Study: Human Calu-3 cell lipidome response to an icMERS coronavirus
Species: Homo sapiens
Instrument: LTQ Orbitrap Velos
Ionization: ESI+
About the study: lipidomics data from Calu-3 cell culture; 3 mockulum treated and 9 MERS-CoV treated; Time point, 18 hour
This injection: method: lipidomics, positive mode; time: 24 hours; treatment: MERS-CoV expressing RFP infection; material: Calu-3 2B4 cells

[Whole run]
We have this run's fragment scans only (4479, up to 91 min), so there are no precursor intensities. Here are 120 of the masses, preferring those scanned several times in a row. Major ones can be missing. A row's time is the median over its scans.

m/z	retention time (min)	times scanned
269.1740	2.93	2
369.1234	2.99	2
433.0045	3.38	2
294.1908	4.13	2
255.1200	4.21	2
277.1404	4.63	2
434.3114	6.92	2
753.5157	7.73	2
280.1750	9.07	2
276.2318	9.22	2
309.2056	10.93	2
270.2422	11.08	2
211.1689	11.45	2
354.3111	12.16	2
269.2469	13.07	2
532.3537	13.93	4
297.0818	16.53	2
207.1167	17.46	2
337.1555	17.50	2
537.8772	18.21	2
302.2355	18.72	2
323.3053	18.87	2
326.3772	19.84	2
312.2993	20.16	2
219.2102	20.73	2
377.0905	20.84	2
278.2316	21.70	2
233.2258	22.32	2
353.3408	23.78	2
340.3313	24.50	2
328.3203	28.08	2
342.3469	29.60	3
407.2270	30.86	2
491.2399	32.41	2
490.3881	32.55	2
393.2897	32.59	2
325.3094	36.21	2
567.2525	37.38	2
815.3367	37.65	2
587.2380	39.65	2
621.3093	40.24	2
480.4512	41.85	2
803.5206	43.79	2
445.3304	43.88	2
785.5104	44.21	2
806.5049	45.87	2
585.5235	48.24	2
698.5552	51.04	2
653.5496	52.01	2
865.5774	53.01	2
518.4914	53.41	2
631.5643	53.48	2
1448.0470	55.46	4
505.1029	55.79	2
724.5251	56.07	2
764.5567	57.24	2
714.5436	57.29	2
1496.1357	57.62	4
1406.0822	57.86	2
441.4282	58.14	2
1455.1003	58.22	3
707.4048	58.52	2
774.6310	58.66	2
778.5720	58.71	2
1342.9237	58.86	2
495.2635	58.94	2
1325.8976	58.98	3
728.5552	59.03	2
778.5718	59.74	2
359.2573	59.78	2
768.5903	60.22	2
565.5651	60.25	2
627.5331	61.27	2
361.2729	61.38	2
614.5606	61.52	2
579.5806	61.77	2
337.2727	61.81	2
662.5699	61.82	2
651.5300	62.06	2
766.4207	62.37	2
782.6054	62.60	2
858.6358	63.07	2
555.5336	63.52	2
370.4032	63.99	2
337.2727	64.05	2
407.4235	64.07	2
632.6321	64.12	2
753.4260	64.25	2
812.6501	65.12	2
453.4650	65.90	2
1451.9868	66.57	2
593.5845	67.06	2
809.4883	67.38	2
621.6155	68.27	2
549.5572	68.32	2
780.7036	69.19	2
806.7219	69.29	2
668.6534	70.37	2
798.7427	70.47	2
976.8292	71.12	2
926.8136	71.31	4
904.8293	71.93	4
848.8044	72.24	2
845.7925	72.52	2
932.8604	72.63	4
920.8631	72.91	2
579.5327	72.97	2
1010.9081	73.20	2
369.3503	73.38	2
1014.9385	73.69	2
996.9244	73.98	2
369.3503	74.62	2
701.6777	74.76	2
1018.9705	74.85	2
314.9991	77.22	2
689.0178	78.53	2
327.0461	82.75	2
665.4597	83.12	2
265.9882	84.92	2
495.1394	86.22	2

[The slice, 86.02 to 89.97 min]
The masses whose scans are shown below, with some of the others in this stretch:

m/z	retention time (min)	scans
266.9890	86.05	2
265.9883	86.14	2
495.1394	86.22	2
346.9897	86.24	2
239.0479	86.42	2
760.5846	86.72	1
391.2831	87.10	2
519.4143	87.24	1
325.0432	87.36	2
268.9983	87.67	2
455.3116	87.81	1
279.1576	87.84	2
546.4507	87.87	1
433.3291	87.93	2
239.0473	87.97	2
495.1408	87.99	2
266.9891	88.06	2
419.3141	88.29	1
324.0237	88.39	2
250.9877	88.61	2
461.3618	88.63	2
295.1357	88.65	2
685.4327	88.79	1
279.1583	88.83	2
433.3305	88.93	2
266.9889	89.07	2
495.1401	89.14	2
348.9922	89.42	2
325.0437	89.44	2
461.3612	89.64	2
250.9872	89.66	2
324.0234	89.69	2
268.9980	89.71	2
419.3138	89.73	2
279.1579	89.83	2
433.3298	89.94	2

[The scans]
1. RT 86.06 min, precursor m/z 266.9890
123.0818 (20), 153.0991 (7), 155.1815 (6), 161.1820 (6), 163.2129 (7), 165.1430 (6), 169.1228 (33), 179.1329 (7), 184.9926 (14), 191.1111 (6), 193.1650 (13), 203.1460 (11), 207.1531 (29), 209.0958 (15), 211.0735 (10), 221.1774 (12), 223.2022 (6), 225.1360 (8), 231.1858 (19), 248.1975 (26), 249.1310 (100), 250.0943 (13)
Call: Likely inorganic or metal-containing ion. This scan alone may not settle the call.

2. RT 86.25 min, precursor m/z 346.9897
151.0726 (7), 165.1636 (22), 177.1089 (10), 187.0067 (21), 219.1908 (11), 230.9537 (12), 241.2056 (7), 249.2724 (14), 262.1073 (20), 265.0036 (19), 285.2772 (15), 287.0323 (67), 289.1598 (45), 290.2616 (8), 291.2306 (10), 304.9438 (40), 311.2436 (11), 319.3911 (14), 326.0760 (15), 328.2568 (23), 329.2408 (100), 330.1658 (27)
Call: Mass differences fit C3H6 to 304.9438. No formula scored well. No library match.

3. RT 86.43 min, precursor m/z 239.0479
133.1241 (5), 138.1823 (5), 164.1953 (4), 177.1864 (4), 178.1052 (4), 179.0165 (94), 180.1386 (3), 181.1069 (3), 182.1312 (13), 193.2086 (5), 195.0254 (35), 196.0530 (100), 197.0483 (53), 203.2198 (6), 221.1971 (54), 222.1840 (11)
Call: Likely inorganic or metal-containing ion. This scan alone may not settle the call.

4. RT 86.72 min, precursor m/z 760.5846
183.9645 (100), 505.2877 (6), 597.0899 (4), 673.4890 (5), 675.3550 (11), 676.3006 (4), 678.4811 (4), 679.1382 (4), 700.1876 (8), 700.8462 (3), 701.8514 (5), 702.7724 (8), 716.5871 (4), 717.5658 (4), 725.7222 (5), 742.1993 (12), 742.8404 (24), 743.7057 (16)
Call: A weak lead: PC 34:1, C42H82NO8P, [M+H]+.
Assigned peaks:
  m/z 183.9645 C2H3NO7P+

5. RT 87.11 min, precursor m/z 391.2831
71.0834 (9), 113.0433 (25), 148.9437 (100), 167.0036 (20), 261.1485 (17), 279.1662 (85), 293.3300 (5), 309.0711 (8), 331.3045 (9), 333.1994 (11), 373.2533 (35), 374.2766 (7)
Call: Tentative composition C24H39O4+. Much of the strong signal is not assigned to this ion.

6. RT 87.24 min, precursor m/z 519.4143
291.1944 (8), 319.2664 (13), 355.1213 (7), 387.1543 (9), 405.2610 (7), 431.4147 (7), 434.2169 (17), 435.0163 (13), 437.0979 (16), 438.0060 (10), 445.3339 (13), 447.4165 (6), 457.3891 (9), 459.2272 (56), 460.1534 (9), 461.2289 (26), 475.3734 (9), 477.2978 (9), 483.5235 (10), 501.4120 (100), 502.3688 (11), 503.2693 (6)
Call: Tentative composition C31H55N2O4+.

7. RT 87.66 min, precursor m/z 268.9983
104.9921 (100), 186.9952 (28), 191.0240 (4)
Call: Reads as salt cluster ion (C6H9O6Na4+).

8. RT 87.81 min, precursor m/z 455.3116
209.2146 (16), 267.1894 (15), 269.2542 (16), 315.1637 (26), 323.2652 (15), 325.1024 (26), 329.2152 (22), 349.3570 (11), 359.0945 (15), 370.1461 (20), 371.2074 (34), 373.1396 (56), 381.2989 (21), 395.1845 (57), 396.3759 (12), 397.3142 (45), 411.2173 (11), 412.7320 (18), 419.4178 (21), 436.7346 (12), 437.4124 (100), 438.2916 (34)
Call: No formula scored well. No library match.

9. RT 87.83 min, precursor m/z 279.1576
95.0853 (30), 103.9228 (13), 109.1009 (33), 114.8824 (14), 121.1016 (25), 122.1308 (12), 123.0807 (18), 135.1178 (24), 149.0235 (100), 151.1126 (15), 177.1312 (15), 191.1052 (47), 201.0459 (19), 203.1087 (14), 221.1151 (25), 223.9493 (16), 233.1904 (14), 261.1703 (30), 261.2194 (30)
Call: C16H23O4+; most likely C16H22O4 as [M+H]+. No structure assigned.

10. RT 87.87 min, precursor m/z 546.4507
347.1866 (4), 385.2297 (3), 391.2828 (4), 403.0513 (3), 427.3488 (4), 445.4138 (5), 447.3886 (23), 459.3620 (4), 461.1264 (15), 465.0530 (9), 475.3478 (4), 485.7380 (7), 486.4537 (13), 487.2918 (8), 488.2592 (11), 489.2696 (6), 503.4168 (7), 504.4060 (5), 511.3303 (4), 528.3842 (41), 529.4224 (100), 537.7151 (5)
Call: Tentative composition C34H60NO4+.

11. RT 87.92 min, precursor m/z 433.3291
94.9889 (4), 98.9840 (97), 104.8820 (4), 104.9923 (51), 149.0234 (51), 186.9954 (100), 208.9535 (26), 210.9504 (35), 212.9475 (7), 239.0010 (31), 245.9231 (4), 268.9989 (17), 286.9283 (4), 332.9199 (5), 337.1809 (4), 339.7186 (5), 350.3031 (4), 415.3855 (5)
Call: Tentative composition C27H45O4+. This scan alone may not settle the call. Much of the strong signal is not assigned to this ion.

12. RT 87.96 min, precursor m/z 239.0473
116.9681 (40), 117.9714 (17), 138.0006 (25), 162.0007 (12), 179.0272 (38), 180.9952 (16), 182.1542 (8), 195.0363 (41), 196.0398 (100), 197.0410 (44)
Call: Likely inorganic or metal-containing ion. This scan alone may not settle the call.

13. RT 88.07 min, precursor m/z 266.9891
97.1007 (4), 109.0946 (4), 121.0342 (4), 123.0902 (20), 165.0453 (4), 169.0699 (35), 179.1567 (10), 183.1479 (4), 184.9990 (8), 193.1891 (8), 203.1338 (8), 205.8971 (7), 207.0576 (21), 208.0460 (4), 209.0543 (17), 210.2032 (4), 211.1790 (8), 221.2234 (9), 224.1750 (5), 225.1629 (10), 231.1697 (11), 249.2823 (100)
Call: Likely inorganic or metal-containing ion. This scan alone may not settle the call.

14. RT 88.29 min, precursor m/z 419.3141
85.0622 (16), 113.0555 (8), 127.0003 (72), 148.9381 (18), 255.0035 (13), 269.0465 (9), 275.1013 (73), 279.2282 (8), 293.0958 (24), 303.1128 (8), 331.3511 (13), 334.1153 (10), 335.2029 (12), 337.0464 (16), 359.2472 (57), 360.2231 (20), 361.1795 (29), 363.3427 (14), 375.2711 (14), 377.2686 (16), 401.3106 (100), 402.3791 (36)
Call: Tentative composition C26H43O4+. Much of the strong signal is not assigned to this ion.

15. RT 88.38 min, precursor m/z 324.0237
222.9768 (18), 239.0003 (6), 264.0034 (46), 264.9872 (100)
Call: Mass differences fit C2H4O2 to 264.0034. Formula candidates: C8H16KNO8P+ 0.56. If right, neutral C8H16NO8P, [M+K]+. Assuming C8H16KNO8P+: fragment formulas: 264.9872 C6H11KO7P+, 264.0034 C6H12KNO6P+, 222.9768 C4H9KO6P+. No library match.

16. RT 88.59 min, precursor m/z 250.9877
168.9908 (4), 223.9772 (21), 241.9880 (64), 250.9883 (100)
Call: Likely inorganic or metal-containing ion.

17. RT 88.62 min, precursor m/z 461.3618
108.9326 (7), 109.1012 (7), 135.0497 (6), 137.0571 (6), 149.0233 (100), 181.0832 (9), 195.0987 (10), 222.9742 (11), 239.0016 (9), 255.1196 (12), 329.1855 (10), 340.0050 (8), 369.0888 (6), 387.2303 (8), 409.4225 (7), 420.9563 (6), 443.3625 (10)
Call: Tentative composition C29H49O4+. This scan alone may not settle the call.
Assigned peaks:
  m/z 109.1012 C8H13+
  m/z 149.0233 C8H5O3+
Candidates for C29H48O4 [M+H]+, with the chance of each:
  11% 1-O-decyl 2-O-undecyl benzene-1,2-dicarboxylate, CCCCCCCCCCCOC(=O)c1ccccc1C(=O)OCCCCCCCCCC
  5% 1-O-decyl 2-O-(9-methyldecyl) benzene-1,2-dicarboxylate, CCCCCCCCCCOC(=O)c1ccccc1C(=O)OCCCCCCCCC(C)C
  84% something else

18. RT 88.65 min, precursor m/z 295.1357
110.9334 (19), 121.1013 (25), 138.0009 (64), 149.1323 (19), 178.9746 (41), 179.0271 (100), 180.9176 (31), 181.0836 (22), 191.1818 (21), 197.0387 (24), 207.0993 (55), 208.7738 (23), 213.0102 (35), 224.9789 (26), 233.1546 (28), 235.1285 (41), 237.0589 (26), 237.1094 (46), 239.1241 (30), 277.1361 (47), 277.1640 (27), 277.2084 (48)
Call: Small ions: 149.1323 C11H17+, 121.1013 C9H13+. No formula scored well. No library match.

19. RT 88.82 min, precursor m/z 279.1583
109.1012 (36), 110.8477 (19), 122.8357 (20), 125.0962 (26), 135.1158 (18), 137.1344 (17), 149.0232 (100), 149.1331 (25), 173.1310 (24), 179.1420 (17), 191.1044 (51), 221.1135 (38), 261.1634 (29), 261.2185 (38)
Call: C16H23O4+; most likely C16H22O4 as [M+H]+. No structure assigned.

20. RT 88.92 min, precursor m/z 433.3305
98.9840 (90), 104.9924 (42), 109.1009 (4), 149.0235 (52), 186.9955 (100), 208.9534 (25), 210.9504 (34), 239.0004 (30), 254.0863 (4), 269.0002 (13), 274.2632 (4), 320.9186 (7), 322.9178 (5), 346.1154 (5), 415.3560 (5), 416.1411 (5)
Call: Tentative composition C27H45O4+. This scan alone may not settle the call. Much of the strong signal is not assigned to this ion.

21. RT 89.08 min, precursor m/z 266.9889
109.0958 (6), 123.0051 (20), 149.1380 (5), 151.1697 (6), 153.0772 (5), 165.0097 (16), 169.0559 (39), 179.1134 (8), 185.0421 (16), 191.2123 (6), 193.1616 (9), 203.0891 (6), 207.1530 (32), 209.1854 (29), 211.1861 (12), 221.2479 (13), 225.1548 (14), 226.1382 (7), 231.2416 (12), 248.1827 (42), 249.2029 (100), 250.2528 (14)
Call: Likely inorganic or metal-containing ion. This scan alone may not settle the call.

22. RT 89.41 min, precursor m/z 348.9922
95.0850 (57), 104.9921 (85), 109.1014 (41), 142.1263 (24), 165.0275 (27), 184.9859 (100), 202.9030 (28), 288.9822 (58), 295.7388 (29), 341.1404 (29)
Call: Small ions: 109.1014 C8H13+, 95.0850 C7H11+. No formula scored well. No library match.

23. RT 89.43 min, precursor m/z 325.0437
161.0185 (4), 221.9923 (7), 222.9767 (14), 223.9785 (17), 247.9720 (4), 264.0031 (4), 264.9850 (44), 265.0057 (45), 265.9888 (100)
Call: Reads as calcium adduct ion (CaC16H15NO2S+).

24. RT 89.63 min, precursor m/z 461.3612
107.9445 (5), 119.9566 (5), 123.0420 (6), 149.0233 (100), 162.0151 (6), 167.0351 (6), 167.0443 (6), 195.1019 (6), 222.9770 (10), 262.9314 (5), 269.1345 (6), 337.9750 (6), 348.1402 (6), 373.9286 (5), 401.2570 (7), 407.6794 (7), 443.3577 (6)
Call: C29H49O4+; most likely C29H48O4 as [M+H]+. No structure assigned. Class: Benzene and substituted derivatives. This scan alone may not settle the call.
Assigned peaks:
  m/z 149.0233 C8H5O3+
  m/z 195.1019 C11H15O3+
Candidates for C29H48O4 [M+H]+, with the chance of each:
  21% 1-O-decyl 2-O-undecyl benzene-1,2-dicarboxylate, CCCCCCCCCCCOC(=O)c1ccccc1C(=O)OCCCCCCCCCC
  10% 2-henicosoxycarbonylbenzoic acid, CCCCCCCCCCCCCCCCCCCCCOC(=O)c1ccccc1C(=O)O
  69% something else

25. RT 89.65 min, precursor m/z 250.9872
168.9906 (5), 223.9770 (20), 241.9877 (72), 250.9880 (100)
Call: Likely inorganic or metal-containing ion.

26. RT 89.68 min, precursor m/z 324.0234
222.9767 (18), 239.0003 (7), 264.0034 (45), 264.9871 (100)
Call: Mass differences fit C2H4O2 to 264.0034. Formula candidates: C8H16KNO8P+ 0.57; C17H11NO2PS+ 0.41. If right, neutral C8H16NO8P, [M+K]+. Assuming C8H16KNO8P+: assigned ions: 264.9871 C6H11KO7P+, 264.0034 C6H12KNO6P+, 222.9767 C4H9KO6P+. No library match.

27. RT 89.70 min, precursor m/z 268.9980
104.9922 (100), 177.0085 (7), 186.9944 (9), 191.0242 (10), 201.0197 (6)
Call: Reads as salt cluster ion (C6H9O6Na4+).

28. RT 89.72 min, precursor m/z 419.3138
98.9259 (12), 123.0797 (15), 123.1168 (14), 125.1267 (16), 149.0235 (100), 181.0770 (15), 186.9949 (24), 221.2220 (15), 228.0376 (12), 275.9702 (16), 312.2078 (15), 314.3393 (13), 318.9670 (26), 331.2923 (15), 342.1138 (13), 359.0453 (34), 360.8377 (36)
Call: Tentative composition C26H43O4+.

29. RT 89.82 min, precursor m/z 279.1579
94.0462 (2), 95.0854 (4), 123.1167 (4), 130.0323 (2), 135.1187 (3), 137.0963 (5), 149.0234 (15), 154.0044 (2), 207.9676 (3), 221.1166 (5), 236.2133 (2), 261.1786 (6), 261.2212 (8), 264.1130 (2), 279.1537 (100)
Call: Small ions: 137.0963 C9H13O+, 123.1167 C9H15+, 95.0854 C7H11+. No formula scored well. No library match.

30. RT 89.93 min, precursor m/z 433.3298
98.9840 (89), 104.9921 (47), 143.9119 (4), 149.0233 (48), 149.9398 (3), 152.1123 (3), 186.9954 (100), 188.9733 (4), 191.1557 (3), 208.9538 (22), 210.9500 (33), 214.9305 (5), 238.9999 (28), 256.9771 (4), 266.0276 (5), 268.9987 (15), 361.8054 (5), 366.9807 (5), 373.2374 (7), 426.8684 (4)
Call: Tentative composition C27H45O4+. This scan alone may not settle the call. Much of the strong signal is not assigned to this ion.

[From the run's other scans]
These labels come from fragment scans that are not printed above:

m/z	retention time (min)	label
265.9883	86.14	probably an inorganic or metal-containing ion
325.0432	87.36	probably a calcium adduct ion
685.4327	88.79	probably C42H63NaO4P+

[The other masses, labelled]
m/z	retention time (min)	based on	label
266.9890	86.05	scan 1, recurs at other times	probably an inorganic or metal-containing ion (perhaps background, or a peak's tail)
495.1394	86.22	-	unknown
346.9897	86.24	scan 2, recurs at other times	unknown (perhaps background, or a peak's tail)
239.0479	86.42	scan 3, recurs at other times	probably an inorganic or metal-containing ion (perhaps background, or a peak's tail)
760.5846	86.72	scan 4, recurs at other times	tentatively PC 34:1, C42H82NO8P [M+H]+ (perhaps background, or a peak's tail)
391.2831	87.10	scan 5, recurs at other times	tentatively C24H39O4+ (the spectrum may be mixed) (perhaps background, or a peak's tail)
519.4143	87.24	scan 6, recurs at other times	tentatively C31H55N2O4+ (perhaps background, or a peak's tail)
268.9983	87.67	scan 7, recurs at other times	probably a salt cluster ion (perhaps background, or a peak's tail)
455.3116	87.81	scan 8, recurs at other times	unknown (perhaps background, or a peak's tail)
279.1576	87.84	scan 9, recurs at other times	probably C16H22O4 [M+H]+ (perhaps background, or a peak's tail)
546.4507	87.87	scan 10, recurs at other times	tentatively C34H60NO4+ (perhaps background, or a peak's tail)
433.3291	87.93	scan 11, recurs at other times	tentatively C27H45O4+ (the spectrum may be mixed) (perhaps background, or a peak's tail)
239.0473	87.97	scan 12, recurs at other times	probably an inorganic or metal-containing ion (perhaps background, or a peak's tail)
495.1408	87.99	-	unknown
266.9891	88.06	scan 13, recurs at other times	probably an inorganic or metal-containing ion (perhaps background, or a peak's tail)
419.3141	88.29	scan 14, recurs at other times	tentatively C26H43O4+ (the spectrum may be mixed) (perhaps background, or a peak's tail)
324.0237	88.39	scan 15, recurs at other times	unknown (perhaps background, or a peak's tail)
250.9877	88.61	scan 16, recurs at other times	probably an inorganic or metal-containing ion (perhaps background, or a peak's tail)
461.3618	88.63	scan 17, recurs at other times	tentatively C29H49O4+ (perhaps background, or a peak's tail)
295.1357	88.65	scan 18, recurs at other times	unknown (perhaps background, or a peak's tail)
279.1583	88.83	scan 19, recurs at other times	probably C16H22O4 [M+H]+ (perhaps background, or a peak's tail)
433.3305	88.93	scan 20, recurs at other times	tentatively C27H45O4+ (the spectrum may be mixed) (perhaps background, or a peak's tail)
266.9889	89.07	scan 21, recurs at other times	probably an inorganic or metal-containing ion (perhaps background, or a peak's tail)
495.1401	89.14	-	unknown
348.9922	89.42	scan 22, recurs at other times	unknown (perhaps background, or a peak's tail)
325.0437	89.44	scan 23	probably a calcium adduct ion
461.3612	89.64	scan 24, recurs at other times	probably C29H48O4 [M+H]+ (perhaps background, or a peak's tail)
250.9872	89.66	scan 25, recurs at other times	probably an inorganic or metal-containing ion (perhaps background, or a peak's tail)
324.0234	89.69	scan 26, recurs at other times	unknown (perhaps background, or a peak's tail)
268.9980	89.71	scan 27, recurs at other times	probably a salt cluster ion (perhaps background, or a peak's tail)
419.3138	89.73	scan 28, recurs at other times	tentatively C26H43O4+ (perhaps background, or a peak's tail)
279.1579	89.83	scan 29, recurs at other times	unknown (perhaps background, or a peak's tail)
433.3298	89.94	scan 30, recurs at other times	tentatively C27H45O4+ (the spectrum may be mixed) (perhaps background, or a peak's tail)